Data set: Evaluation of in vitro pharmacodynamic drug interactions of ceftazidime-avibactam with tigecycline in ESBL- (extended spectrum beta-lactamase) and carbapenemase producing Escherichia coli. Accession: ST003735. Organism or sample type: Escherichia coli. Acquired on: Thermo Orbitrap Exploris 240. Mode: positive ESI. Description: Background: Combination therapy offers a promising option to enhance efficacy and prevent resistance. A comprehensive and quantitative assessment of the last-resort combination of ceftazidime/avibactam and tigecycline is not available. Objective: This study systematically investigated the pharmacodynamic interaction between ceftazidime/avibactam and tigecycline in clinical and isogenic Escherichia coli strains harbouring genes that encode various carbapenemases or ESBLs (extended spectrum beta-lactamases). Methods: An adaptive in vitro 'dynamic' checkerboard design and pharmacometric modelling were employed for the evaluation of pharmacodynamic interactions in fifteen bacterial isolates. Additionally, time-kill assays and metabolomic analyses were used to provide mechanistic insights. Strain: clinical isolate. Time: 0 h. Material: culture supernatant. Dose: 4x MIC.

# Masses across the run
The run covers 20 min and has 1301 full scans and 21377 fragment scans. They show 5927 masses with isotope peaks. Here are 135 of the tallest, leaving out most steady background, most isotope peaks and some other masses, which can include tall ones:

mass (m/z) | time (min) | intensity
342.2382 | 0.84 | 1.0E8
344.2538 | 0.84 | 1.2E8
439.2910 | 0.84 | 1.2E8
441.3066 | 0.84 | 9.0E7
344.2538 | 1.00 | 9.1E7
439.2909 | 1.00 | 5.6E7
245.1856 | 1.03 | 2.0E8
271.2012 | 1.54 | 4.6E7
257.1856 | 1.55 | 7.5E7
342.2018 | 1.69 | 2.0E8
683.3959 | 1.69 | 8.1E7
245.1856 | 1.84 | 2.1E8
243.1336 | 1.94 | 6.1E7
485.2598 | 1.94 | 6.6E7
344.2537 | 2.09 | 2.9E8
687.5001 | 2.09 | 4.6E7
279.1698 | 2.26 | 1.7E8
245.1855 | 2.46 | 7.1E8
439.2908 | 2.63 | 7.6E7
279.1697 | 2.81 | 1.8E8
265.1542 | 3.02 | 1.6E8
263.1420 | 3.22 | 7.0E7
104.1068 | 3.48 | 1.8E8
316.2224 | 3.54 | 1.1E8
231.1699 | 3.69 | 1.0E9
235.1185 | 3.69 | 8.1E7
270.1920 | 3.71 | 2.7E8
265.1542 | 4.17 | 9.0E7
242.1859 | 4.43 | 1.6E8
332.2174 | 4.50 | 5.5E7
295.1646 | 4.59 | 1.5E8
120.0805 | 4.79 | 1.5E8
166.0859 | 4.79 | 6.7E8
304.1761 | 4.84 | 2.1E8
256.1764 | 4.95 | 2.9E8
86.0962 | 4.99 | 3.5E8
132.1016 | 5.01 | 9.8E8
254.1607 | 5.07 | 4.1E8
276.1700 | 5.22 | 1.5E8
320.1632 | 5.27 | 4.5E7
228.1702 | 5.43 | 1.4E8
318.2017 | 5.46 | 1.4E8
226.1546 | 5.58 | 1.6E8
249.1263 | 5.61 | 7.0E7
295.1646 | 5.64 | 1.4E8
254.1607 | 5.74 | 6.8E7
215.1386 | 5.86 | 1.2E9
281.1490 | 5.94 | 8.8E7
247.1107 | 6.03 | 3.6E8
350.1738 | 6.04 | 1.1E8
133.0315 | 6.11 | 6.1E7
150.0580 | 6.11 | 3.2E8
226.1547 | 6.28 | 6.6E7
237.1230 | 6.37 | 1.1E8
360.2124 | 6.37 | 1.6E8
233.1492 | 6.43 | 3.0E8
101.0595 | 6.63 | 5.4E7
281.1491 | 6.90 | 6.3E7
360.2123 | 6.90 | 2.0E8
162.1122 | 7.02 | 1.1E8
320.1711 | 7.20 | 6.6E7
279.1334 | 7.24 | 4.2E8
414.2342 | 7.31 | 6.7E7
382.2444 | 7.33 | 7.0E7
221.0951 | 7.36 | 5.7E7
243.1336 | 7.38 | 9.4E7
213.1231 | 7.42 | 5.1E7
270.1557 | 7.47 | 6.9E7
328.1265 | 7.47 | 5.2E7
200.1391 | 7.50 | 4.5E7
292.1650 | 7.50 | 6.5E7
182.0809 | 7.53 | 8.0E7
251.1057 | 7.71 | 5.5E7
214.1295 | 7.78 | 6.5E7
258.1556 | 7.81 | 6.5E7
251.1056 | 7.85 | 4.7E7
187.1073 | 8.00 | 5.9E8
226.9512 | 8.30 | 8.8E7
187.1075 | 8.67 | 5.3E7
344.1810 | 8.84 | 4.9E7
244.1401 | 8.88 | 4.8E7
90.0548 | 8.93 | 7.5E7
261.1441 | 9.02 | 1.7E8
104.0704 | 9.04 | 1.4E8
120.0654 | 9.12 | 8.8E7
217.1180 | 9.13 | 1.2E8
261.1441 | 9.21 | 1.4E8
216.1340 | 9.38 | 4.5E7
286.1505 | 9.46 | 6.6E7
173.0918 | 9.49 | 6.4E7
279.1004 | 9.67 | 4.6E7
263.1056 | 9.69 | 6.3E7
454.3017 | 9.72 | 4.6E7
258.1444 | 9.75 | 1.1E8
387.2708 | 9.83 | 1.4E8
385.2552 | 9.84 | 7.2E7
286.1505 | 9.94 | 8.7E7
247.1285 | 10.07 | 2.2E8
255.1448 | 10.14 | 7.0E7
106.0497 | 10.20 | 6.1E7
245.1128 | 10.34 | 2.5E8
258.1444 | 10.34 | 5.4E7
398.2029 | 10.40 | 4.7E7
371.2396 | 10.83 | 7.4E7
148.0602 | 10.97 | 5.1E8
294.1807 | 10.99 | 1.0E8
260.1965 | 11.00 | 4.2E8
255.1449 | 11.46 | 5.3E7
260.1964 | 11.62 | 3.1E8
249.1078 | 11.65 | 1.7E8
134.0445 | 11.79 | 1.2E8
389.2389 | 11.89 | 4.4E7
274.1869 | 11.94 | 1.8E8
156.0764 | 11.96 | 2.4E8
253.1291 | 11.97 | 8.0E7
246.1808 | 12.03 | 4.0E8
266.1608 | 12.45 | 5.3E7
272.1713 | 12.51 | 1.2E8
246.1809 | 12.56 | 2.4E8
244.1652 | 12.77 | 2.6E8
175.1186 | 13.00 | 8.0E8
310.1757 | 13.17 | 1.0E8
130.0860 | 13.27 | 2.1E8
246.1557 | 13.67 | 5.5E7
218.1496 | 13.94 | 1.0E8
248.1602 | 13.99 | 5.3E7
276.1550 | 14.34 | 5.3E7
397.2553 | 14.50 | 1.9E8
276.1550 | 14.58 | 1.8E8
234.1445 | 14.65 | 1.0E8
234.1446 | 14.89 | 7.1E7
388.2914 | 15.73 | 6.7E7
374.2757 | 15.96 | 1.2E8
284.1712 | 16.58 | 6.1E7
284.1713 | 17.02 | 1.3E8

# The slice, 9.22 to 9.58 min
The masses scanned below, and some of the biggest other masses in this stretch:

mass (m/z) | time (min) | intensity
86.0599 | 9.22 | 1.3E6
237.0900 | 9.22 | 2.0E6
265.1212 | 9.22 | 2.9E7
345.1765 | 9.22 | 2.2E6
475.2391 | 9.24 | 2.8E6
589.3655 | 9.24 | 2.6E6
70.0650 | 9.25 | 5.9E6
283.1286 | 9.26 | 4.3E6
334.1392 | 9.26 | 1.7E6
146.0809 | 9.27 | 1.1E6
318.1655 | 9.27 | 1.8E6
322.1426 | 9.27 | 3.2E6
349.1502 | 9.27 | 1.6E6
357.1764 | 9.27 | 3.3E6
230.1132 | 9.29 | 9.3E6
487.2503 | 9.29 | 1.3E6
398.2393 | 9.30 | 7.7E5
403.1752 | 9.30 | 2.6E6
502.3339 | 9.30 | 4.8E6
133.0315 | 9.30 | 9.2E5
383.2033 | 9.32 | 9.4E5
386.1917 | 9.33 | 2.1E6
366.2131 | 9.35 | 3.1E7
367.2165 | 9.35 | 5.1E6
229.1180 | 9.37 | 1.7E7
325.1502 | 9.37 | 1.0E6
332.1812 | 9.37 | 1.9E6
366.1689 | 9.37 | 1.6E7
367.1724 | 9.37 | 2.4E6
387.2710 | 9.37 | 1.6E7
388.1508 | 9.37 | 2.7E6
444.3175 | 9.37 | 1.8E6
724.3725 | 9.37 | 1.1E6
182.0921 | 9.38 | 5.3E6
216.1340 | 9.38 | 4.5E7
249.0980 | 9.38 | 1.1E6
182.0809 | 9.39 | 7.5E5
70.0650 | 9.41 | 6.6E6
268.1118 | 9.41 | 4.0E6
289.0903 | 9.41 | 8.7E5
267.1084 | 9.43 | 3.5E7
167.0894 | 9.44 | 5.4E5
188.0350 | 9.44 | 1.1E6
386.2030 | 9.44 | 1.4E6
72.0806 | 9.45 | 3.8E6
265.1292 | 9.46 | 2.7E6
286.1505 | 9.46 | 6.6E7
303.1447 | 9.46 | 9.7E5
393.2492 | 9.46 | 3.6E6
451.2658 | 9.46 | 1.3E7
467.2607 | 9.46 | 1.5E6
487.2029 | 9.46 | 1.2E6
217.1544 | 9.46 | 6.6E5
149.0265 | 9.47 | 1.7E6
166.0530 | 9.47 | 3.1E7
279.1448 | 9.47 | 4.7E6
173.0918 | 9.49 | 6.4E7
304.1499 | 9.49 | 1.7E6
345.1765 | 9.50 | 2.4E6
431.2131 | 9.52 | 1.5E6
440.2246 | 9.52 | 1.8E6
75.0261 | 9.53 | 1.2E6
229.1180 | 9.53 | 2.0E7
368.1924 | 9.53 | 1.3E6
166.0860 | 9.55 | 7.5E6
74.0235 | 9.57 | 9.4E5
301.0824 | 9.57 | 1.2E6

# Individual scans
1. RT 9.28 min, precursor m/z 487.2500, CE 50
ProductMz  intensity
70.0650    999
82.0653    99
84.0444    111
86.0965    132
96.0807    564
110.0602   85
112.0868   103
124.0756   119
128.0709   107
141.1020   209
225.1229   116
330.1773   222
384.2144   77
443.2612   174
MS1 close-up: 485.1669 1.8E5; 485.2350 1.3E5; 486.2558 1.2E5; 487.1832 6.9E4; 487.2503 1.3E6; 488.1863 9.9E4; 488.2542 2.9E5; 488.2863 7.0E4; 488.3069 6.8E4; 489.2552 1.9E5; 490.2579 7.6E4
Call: [2M+H]+ of C10H17N3O4; a weak lead is Pro-Gln, NC(=O)CCC(NC(=O)C1CCCN1)C(=O)O or something close to it. This ion alone may not settle the call.
Peak formulas, by exact mass: 70.0650 C4H8N+; 82.0653 C5H8N+; 84.0444 C4H6NO+; 86.0965 C5H12N+; 96.0807 C6H10N+; 110.0602 C6H8NO+; 112.0868 C5H10N3+; 124.0756 C7H10NO+; 128.0709 C6H10NO2+; 141.1020 C7H13N2O+; 225.1229 C11H17N2O3+; 330.1773 C13H24N5O5+; 443.2612 C19H35N6O6+ loss of CO2

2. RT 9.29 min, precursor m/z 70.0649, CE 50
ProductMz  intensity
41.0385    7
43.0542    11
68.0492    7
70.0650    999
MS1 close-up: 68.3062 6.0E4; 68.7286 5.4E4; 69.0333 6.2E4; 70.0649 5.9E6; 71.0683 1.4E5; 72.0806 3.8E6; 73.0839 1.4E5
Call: Composition C4H8N+; not identified further.
Peak formulas, by exact mass: 41.0385 C3H5+ loss of CH3N; 43.0542 C3H7+ loss of HCN; 70.0650 precursor

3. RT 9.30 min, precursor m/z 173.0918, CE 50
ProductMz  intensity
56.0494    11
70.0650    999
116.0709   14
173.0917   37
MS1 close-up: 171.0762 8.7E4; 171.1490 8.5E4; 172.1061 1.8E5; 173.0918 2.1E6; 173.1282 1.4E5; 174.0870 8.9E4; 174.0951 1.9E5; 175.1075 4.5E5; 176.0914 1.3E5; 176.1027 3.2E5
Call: Ion C7H13N2O3+, likely [M+H]+ of C7H12N2O3; structure open. Likely class: Carboxylic acids and derivatives.
Peak formulas, by exact mass: 70.0650 C4H8N+; 173.0917 precursor
Ranked candidates for C7H12N2O3 [M+H]+: Glycyl-L-proline, NCC(=O)N1CCCC1C(=O)O, p=37%; H-pro-gly-oh, O=C(O)CNC(=O)C1CCCN1, p=3%; something else, p=60%

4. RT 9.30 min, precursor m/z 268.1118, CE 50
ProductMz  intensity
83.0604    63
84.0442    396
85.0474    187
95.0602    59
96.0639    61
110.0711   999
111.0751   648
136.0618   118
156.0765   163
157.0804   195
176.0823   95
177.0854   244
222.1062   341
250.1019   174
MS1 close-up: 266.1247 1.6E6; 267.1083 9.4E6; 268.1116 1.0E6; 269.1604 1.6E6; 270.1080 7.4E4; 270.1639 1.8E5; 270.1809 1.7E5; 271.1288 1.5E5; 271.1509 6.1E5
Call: Composition C11H15N4O4+; not identified further. What was isolated is the M+1 isotope of that ion.

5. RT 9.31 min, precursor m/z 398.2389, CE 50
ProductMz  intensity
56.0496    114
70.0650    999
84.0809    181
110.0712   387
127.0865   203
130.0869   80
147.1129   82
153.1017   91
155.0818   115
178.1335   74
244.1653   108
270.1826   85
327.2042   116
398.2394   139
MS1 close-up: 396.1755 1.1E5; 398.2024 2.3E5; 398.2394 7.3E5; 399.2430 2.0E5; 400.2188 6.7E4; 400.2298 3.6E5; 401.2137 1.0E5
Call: Ion C18H32N5O5+, likely [M+H]+ of C18H31N5O5; structure open. Likely class: Polypeptides.
Peak formulas, by exact mass: 56.0496 C3H6N+; 70.0650 C4H8N+; 84.0809 C5H10N+; 110.0712 C5H8N3+; 127.0865 C6H11N2O+; 130.0869 C6H12NO2+; 147.1129 C6H15N2O2+; 153.1017 C8H13N2O+; 155.0818 C7H11N2O2+; 178.1335 C10H16N3+; 244.1653 C11H22N3O3+; 398.2394 precursor
Ranked candidates for C18H31N5O5 [M+H]+: NCCCCC(NC(=O)C1CCCN1C(=O)C1CCCN1C(=O)CN)C(=O)O (in silico), p=13%; NCCCCC(NC(=O)C1CCCN1C(=O)CNC(=O)C1CCCN1)C(=O)O (in silico), p=4%; something else, p=83%

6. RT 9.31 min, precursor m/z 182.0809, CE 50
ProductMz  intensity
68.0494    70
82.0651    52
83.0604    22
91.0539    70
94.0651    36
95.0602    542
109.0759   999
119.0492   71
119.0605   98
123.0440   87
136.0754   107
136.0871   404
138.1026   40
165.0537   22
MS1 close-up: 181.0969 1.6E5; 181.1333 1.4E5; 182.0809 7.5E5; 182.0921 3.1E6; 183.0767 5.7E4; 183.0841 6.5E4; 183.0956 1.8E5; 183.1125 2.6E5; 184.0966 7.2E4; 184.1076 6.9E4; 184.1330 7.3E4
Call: Composition C9H12NO3+; not identified further. Much of the strong signal is not assigned to this ion. The spectrum may be mixed.

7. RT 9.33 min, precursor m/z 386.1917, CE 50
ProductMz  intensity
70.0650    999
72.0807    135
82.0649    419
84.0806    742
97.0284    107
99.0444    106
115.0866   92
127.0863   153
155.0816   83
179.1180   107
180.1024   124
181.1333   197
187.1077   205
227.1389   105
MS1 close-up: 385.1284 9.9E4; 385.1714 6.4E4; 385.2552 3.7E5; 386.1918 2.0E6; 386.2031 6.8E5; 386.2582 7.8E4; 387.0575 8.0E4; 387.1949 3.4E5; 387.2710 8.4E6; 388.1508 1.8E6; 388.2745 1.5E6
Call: Best ion formula, uncertain: C17H28N3O7+. This spectrum alone may not be enough to confirm it.
Peak formulas, by exact mass: 70.0650 C4H8N+; 72.0807 C4H10N+; 82.0649 C5H8N+; 84.0806 C5H10N+; 97.0284 C5H5O2+; 99.0444 C5H7O2+; 115.0866 C5H11N2O+; 127.0863 C6H11N2O+; 155.0816 C7H11N2O2+; 179.1180 C10H15N2O+; 180.1024 C10H14NO2+; 181.1333 C10H17N2O+; 187.1077 C8H15N2O3+; 227.1389 C11H19N2O3+

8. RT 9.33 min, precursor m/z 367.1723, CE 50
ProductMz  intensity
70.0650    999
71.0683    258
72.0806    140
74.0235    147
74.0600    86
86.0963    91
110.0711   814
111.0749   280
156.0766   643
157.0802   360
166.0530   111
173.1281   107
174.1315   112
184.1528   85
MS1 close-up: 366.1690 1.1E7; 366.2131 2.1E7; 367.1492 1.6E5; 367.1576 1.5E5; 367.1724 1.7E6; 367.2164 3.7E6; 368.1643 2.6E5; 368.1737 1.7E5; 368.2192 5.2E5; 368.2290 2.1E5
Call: Ion C14H28N3O6S+, likely [M+H]+ of C14H27N3O6S; structure open. Likely class: Polypeptides. What was isolated is the M+1 isotope of that ion. The spectrum may be mixed.

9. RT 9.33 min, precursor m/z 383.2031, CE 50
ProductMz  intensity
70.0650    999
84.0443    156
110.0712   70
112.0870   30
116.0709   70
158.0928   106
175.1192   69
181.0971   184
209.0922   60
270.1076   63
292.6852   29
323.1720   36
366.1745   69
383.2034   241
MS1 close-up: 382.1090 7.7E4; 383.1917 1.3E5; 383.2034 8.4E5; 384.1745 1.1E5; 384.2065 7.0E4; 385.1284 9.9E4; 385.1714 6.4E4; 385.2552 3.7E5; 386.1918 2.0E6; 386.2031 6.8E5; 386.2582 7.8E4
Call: [M+H]+ of C16H26N6O5; a weak lead is PyroGlu-Pro-Arg, NC(N)=NCCCC(NC(=O)C1CCCN1C(=O)C1CCC(=O)N1)C(=O)O or something close to it. Likely class: Polypeptides.
Peak formulas, by exact mass: 70.0650 C4H8N+; 84.0443 C4H6NO+; 110.0712 C5H8N3+; 116.0709 C5H10NO2+; 158.0928 C6H12N3O2+; 175.1192 C6H15N4O2+; 181.0971 C9H13N2O2+; 209.0922 C10H13N2O3+; 270.1076 C11H16N3O5+; 383.2034 precursor

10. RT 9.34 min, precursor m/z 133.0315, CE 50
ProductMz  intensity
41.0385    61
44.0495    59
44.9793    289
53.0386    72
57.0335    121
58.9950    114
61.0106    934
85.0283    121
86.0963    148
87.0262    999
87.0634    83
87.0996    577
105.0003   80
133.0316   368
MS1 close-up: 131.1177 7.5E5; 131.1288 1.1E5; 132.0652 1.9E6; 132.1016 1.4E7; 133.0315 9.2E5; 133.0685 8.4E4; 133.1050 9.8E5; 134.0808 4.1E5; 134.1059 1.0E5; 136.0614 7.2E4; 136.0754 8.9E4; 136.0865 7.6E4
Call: Mass differences fit CH2O2 to 87.0262. Low-mass fragments fit 85.0283 C4H5O2+, 57.0335 C3H5O+, 53.0386 C4H5+, 41.0385 C3H5+. The spectrum may be mixed.

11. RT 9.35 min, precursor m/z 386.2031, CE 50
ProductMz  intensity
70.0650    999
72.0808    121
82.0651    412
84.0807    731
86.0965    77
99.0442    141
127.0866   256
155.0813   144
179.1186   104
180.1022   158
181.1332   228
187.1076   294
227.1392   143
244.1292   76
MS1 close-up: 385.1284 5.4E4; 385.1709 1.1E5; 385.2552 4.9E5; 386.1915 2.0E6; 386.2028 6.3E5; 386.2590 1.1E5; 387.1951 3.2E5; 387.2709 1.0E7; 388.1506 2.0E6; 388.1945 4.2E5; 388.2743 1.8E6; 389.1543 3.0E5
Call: Best ion formula, uncertain: C16H28N5O6+. The spectrum may be mixed.
Peak formulas, by exact mass: 70.0650 C4H8N+; 72.0808 C4H10N+; 82.0651 C5H8N+; 84.0807 C5H10N+; 86.0965 C5H12N+; 99.0442 C5H7O2+; 127.0866 C6H11N2O+; 155.0813 C7H11N2O2+; 179.1186 C10H15N2O+; 180.1022 C10H14NO2+; 181.1332 C10H17N2O+; 187.1076 C8H15N2O3+; 227.1392 C11H19N2O3+; 244.1292 C10H18N3O4+

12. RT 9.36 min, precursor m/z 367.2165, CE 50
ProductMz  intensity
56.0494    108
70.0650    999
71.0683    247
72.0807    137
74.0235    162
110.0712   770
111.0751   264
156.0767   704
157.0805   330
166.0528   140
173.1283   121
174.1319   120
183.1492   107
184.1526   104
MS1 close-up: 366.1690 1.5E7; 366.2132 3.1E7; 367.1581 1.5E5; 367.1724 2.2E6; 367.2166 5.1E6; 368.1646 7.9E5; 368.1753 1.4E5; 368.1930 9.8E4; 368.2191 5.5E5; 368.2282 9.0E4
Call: [M+H]+ of C17H27N5O4; a weak lead is CCC(C)C(NC(=O)C1CCCN1)C(=O)NC(Cc1cnc[nH]1)C(=O)O or something close to it. What was isolated is the M+1 isotope of that ion.

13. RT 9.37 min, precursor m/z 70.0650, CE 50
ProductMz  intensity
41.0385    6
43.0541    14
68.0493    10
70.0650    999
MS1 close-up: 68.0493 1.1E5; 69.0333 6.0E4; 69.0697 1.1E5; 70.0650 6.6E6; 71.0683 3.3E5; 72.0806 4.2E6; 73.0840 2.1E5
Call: Composition C4H8N+; not identified further. May be an in-source fragment.
Peak formulas, by exact mass: 41.0385 C3H5+ loss of CH3N; 43.0541 C3H7+ loss of HCN; 70.0650 precursor

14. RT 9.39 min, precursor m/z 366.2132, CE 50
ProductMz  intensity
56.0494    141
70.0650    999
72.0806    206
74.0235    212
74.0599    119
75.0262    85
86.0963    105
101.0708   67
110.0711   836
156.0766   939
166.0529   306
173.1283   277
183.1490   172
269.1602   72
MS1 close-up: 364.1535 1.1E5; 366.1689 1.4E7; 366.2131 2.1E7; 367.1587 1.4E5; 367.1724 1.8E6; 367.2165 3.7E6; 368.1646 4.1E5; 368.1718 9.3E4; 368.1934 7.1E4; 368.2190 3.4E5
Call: [M+H]+ of C17H27N5O4; a weak lead is CCC(C)C(NC(=O)C1CCCN1)C(=O)NC(Cc1cnc[nH]1)C(=O)O or something close to it.
Peak formulas, by exact mass: 56.0494 C3H6N+; 70.0650 C4H8N+; 72.0806 C4H10N+; 74.0235 C2H4NO2+; 74.0599 C3H8NO+; 86.0963 C5H12N+; 101.0708 C4H9N2O+; 110.0711 C5H8N3+; 156.0766 C6H10N3O2+; 166.0529 C11H6N2+•; 173.1283 C8H17N2O2+; 183.1490 C10H19N2O+; 269.1602 C12H21N4O3+ loss of C5H7NO
Ranked candidates for C17H27N5O4 [M+H]+: CCC(C)C(NC(=O)C1CCCN1)C(=O)NC(Cc1cnc[nH]1)C(=O)O, p=18%; CC(C)CC(NC(=O)C1CCCN1)C(=O)NC(Cc1cnc[nH]1)C(=O)O, p=8%; something else, p=74%

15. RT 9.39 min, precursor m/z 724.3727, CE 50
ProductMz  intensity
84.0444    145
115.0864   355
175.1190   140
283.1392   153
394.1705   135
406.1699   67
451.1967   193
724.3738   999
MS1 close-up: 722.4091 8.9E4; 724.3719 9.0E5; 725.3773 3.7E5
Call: Best ion formula, uncertain: C30H50N11O10+.
Peak formulas, by exact mass: 84.0444 C4H6NO+; 115.0864 C5H11N2O+; 175.1190 C6H15N4O2+; 724.3738 precursor
Ranked candidates for C30H49N11O10 [M+H]+: CC(C)C(NC(=O)CNC(=O)C(CCC(N)=O)NC(=O)C1CCCN1C(=O)CNC(=O)C1CCC(=O)N1)C(=O)NC(CCCNC(=N)N)C(=O)O (in silico), p=13%; something else, p=87%

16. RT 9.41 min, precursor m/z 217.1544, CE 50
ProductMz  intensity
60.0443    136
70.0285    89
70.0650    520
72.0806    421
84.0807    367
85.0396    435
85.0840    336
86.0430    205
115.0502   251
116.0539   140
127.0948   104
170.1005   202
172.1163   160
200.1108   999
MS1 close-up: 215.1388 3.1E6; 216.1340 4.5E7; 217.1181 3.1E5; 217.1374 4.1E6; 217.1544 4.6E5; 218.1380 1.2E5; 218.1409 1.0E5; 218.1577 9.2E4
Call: Composition C10H21N2O3+; not identified further. This scan alone may not settle the call. The spectrum may be mixed.

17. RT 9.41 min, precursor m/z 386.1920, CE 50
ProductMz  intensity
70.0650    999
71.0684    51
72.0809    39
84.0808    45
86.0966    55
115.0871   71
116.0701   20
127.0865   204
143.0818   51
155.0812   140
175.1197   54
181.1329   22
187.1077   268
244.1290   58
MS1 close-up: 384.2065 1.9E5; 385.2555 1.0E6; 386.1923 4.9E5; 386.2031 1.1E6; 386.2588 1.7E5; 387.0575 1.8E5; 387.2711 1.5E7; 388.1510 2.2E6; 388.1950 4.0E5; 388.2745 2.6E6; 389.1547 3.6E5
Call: Best ion formula, uncertain: C17H28N3O7+. This spectrum alone may not be enough to confirm it. The spectrum may be mixed.
Peak formulas, by exact mass: 70.0650 C4H8N+; 84.0808 C5H10N+; 86.0966 C5H12N+; 115.0871 C5H11N2O+; 127.0865 C6H11N2O+; 143.0818 C6H11N2O2+; 155.0812 C7H11N2O2+; 187.1077 C8H15N2O3+; 244.1290 C10H18N3O4+

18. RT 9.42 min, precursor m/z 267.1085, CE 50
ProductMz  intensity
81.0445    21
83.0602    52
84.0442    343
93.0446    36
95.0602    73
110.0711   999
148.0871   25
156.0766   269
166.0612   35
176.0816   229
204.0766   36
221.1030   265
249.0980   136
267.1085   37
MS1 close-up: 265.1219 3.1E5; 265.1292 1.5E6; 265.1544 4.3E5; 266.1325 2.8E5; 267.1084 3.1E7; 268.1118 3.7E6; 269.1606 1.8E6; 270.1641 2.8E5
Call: [M+H]+ of C11H14N4O4; a weak lead is O=C1CCC(C(=O)NC(Cc2cnc[nH]2)C(=O)O)N1 or something close to it. Likely class: Carboxylic acids and derivatives.
Peak formulas, by exact mass: 83.0602 C4H7N2+; 84.0442 C4H6NO+; 95.0602 C5H7N2+; 110.0711 C5H8N3+; 156.0766 C6H10N3O2+; 176.0816 C9H10N3O+ loss of C2H5NO3; 221.1030 C10H13N4O2+ loss of CH2O2; 249.0980 C11H13N4O3+ loss of H2O; 267.1085 precursor
Ranked candidates for C11H14N4O4 [M+H]+: O=C1CCC(C(=O)NC(Cc2cnc[nH]2)C(=O)O)N1, p=37%; something else, p=63%

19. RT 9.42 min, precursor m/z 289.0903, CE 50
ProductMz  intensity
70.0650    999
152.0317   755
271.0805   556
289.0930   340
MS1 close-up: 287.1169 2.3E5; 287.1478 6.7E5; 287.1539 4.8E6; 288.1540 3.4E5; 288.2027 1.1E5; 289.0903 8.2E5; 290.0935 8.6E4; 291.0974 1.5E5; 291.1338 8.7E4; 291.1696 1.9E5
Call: Elutes with scan 18, and together they fit one molecule, C11H14N4O4, as [M+H]+ there and [M+Na]+ here. That would make the ion C11H14N4NaO4+.
Peak formulas, by exact mass: 70.0650 C4H8N+; 152.0317 C5H7NNaO3+; 271.0805 C11H12N4NaO3+ loss of H2O; 289.0930 precursor
Ranked candidates for C11H14N4O4 [M+Na]+: O=C1CCC(C(=O)NC(Cc2cnc[nH]2)C(=O)O)N1, p=28%; something else, p=72%

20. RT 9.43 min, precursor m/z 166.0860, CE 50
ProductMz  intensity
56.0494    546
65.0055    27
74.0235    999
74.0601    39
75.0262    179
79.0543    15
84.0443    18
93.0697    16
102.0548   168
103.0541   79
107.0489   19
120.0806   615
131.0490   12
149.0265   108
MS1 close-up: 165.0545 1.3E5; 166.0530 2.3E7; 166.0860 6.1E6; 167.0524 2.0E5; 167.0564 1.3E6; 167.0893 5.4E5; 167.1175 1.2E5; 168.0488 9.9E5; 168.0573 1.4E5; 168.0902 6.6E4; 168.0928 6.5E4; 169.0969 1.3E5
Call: [M+H]+ of C9H11NO2, probably Phenylalanine, NC(Cc1ccccc1)C(=O)O. Likely class: Carboxylic acids and derivatives. The spectrum may be mixed.
Peak formulas, by exact mass: 56.0494 C3H6N+; 74.0235 C2H4NO2+ loss of C7H8; 102.0548 C4H8NO2+ loss of C5H4; 103.0541 C8H7+ loss of CH5NO2; 120.0806 C8H10N+ phenylalanine immonium
Ranked candidates for C9H11NO2 [M+H]+: Phenylalanine, NC(Cc1ccccc1)C(=O)O, p=85%; something else, p=15%

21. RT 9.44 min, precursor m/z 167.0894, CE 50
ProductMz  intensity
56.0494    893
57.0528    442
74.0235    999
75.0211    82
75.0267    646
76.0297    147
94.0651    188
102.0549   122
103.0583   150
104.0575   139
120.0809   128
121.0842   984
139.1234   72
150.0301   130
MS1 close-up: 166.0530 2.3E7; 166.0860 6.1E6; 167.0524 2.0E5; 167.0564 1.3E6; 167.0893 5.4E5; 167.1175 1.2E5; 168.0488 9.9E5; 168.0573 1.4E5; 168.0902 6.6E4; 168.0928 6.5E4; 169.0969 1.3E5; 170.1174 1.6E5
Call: Composition C9H12NO2+; not identified further. What was isolated is the M+1 isotope of that ion. The spectrum may be mixed.

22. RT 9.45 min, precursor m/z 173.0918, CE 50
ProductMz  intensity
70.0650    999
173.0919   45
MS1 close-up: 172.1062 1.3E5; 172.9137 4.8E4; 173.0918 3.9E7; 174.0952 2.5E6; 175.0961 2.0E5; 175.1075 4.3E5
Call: Ion C7H13N2O3+, likely [M+H]+ of C7H12N2O3; structure open. Likely class: Carboxylic acids and derivatives. This scan alone may not settle the call.
Peak formulas, by exact mass: 70.0650 C4H8N+; 173.0919 precursor
Ranked candidates for C7H12N2O3 [M+H]+: H-pro-gly-oh, O=C(O)CNC(=O)C1CCCN1, p=21%; Glycyl-L-proline, NCC(=O)N1CCCC1C(=O)O, p=15%; something else, p=64%

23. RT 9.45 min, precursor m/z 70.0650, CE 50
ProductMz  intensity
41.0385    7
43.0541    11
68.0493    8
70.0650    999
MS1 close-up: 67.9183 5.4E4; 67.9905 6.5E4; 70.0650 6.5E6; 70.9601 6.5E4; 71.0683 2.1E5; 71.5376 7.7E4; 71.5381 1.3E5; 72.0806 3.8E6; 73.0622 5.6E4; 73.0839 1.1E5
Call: Composition C4H8N+; not identified further.
Peak formulas, by exact mass: 41.0385 C3H5+ loss of CH3N; 43.0541 C3H7+ loss of HCN; 70.0650 precursor

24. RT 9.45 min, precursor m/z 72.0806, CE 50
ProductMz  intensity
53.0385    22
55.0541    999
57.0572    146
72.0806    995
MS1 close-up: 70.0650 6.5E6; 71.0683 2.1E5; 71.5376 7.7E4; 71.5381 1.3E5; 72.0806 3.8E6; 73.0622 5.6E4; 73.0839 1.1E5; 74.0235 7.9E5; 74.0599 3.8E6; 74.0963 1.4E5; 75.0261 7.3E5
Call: Composition C4H10N+; not identified further. May be an in-source fragment.
Peak formulas, by exact mass: 55.0541 C4H7+ loss of NH3; 72.0806 precursor

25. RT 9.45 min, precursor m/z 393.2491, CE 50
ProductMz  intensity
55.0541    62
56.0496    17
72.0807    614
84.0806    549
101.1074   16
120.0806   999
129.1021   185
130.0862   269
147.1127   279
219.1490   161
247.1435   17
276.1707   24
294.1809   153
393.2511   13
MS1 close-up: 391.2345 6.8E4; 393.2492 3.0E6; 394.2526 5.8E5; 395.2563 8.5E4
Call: [M+H]+ of C20H32N4O4; a weak lead is valylphenylalanyllysine, CC(C)C(N)C(=O)NC(Cc1ccccc1)C(=O)NC(CCCCN)C(=O)O or something close to it. Likely class: Polypeptides.
Peak formulas, by exact mass: 55.0541 C4H7+; 72.0807 C4H10N+; 84.0806 C5H10N+; 120.0806 C8H10N+; 129.1021 C6H13N2O+; 130.0862 C6H12NO2+; 147.1127 C6H15N2O2+; 219.1490 C13H19N2O+; 294.1809 C15H24N3O3+ loss of C5H9NO; 393.2511 precursor

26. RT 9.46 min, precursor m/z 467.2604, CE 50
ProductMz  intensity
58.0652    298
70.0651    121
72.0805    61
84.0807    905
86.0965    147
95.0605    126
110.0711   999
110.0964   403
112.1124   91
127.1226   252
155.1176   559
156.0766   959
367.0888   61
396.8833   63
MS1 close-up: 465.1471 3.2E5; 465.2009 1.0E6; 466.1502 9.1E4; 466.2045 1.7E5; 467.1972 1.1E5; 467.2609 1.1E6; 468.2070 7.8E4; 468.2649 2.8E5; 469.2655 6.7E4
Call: Best formula C21H34N6O6 as [M+H]+; not identified further.
Peak formulas, by exact mass: 58.0652 C3H8N+; 70.0651 C4H8N+; 72.0805 C4H10N+; 84.0807 C5H10N+; 86.0965 C5H12N+; 95.0605 C5H7N2+; 110.0711 C5H8N3+; 110.0964 C7H12N+; 112.1124 C7H14N+; 127.1226 C7H15N2+; 155.1176 C8H15N2O+; 156.0766 C6H10N3O2+

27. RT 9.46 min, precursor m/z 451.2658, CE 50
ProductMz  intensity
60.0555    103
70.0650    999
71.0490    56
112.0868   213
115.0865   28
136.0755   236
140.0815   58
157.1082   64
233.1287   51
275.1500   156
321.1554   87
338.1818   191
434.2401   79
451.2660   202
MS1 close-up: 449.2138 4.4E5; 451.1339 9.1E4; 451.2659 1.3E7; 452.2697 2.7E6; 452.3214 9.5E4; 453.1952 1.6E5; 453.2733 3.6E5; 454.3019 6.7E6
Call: [M+H]+ of C21H34N6O5; a weak lead is Arg-Tyr-Ile, CCC(C)C(NC(=O)C(Cc1ccc(O)cc1)NC(=O)C(N)CCCN=C(N)N)C(=O)O or something close to it.
Peak formulas, by exact mass: 70.0650 C4H8N+; 71.0490 C4H7O+; 112.0868 C5H10N3+; 136.0755 C8H10NO+; 140.0815 C6H10N3O+; 157.1082 C6H13N4O+; 233.1287 C13H17N2O2+; 275.1500 C14H19N4O2+; 321.1554 C15H21N4O4+; 338.1818 C15H24N5O4+; 434.2401 C21H32N5O5+ loss of NH3; 451.2660 precursor

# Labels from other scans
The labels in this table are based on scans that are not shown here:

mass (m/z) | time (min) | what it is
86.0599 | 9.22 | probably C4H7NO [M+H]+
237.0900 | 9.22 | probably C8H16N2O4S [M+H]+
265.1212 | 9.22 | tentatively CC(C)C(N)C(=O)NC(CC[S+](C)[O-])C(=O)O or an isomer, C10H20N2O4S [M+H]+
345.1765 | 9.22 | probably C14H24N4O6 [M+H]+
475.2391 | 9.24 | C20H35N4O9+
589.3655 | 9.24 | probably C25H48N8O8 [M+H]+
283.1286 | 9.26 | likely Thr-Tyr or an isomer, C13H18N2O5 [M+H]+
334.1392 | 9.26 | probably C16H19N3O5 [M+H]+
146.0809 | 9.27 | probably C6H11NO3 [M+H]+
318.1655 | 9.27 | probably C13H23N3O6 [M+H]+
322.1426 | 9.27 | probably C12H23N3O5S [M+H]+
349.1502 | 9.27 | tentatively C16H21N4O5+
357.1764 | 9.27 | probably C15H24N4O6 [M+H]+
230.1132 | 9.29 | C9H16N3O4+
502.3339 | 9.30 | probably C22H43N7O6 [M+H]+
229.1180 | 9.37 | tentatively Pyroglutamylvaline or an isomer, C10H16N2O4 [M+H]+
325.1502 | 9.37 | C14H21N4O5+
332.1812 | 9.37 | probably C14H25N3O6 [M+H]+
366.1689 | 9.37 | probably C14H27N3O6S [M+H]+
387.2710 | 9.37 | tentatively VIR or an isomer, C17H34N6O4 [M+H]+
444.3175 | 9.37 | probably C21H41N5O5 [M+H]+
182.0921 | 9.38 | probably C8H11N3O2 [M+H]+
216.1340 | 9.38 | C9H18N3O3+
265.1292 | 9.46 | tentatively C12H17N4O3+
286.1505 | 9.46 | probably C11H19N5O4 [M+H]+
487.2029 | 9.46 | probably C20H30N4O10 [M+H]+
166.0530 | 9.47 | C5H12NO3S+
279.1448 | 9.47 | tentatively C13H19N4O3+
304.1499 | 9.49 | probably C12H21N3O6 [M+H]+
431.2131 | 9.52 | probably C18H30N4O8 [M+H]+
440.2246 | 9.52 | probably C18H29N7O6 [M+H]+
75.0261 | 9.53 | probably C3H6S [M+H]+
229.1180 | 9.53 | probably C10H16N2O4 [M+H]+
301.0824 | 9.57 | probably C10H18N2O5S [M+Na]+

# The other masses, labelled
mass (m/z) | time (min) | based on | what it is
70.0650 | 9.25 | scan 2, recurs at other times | C4H8N+ (perhaps background, or a peak's tail)
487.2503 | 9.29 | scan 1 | tentatively Pro-Gln or an isomer, C10H17N3O4 [2M+H]+
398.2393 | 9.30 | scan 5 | probably C18H31N5O5 [M+H]+
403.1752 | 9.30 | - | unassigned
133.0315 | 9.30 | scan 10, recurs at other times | unassigned (perhaps background, or a peak's tail)
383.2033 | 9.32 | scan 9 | tentatively PyroGlu-Pro-Arg or an isomer, C16H26N6O5 [M+H]+
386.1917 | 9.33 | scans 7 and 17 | tentatively C17H28N3O7+
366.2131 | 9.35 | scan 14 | tentatively CCC(C)C(NC(=O)C1CCCN1)C(=O)NC(Cc1cnc[nH]1)C(=O)O or an isomer, C17H27N5O4 [M+H]+
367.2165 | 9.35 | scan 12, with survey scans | probably an isotope peak of 366.2131
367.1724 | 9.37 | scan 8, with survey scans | probably an isotope peak of 366.1689
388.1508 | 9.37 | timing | probably [M+Na]+ of the molecule that gives 366.1689 (C14H27N3O6S)
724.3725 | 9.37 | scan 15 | tentatively C30H50N11O10+
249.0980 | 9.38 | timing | probably [M+H-H2O]+ of the molecule that gives 267.1084 (tentatively O=C1CCC(C(=O)NC(Cc2cnc[nH]2)C(=O)O)N1 or an isomer)
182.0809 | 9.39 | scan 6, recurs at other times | probably C9H12NO3+ (the spectrum may be mixed) (perhaps background, or a peak's tail)
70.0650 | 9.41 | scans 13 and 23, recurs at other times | C4H8N+ (perhaps background, or a peak's tail)
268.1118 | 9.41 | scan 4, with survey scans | probably an isotope peak of 267.1084
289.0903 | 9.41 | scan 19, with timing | probably [M+Na]+ of the molecule that gives 267.1084 (tentatively O=C1CCC(C(=O)NC(Cc2cnc[nH]2)C(=O)O)N1 or an isomer)
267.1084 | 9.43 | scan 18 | tentatively O=C1CCC(C(=O)NC(Cc2cnc[nH]2)C(=O)O)N1 or an isomer, C11H14N4O4 [M+H]+
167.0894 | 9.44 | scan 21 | perhaps an isotope peak of C9H12NO2+
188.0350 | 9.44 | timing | probably [M+Na]+ of the molecule that gives 166.0530 (C5H11NO3S)
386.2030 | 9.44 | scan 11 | tentatively C16H28N5O6+ (the spectrum may be mixed)
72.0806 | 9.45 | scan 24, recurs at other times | C4H10N+ (perhaps background, or a peak's tail)
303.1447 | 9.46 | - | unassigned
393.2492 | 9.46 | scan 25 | tentatively valylphenylalanyllysine or an isomer, C20H32N4O4 [M+H]+
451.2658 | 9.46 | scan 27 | tentatively Arg-Tyr-Ile or an isomer, C21H34N6O5 [M+H]+
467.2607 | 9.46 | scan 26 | probably C21H34N6O6 [M+H]+
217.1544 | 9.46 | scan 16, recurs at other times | probably C10H21N2O3+ (the spectrum may be mixed) (perhaps background, or a peak's tail)
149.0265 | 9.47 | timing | probably [M+H-NH3]+ of the molecule that gives 166.0530 (C5H11NO3S)
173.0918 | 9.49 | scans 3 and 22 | probably C7H12N2O3 [M+H]+
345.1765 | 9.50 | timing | probably [2M+H]+ of the molecule that gives 173.0918 (C7H12N2O3)
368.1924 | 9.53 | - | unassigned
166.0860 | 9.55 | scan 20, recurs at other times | likely Phenylalanine, C9H11NO2 [M+H]+ (the spectrum may be mixed) (perhaps background, or a peak's tail)
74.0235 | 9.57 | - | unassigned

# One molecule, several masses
- At 9.37 min, 2 masses probably come from one molecule, C14H27N3O6S: 366.1689 [M+H]+ and 388.1508 [M+Na]+.
- At 9.43 min, 3 masses probably come from one molecule, tentatively O=C1CCC(C(=O)NC(Cc2cnc[nH]2)C(=O)O)N1 or an isomer (C11H14N4O4): 267.1084 [M+H]+, 289.0903 [M+Na]+ and 249.0980 [M+H-H2O]+.
- At 9.47 min, 3 masses probably come from one molecule, C5H11NO3S: 166.0530 [M+H]+, 188.0350 [M+Na]+ and 149.0265 [M+H-NH3]+.
- At 9.49 min, 2 masses probably come from one molecule, C7H12N2O3: 173.0918 [M+H]+ and 345.1765 [2M+H]+.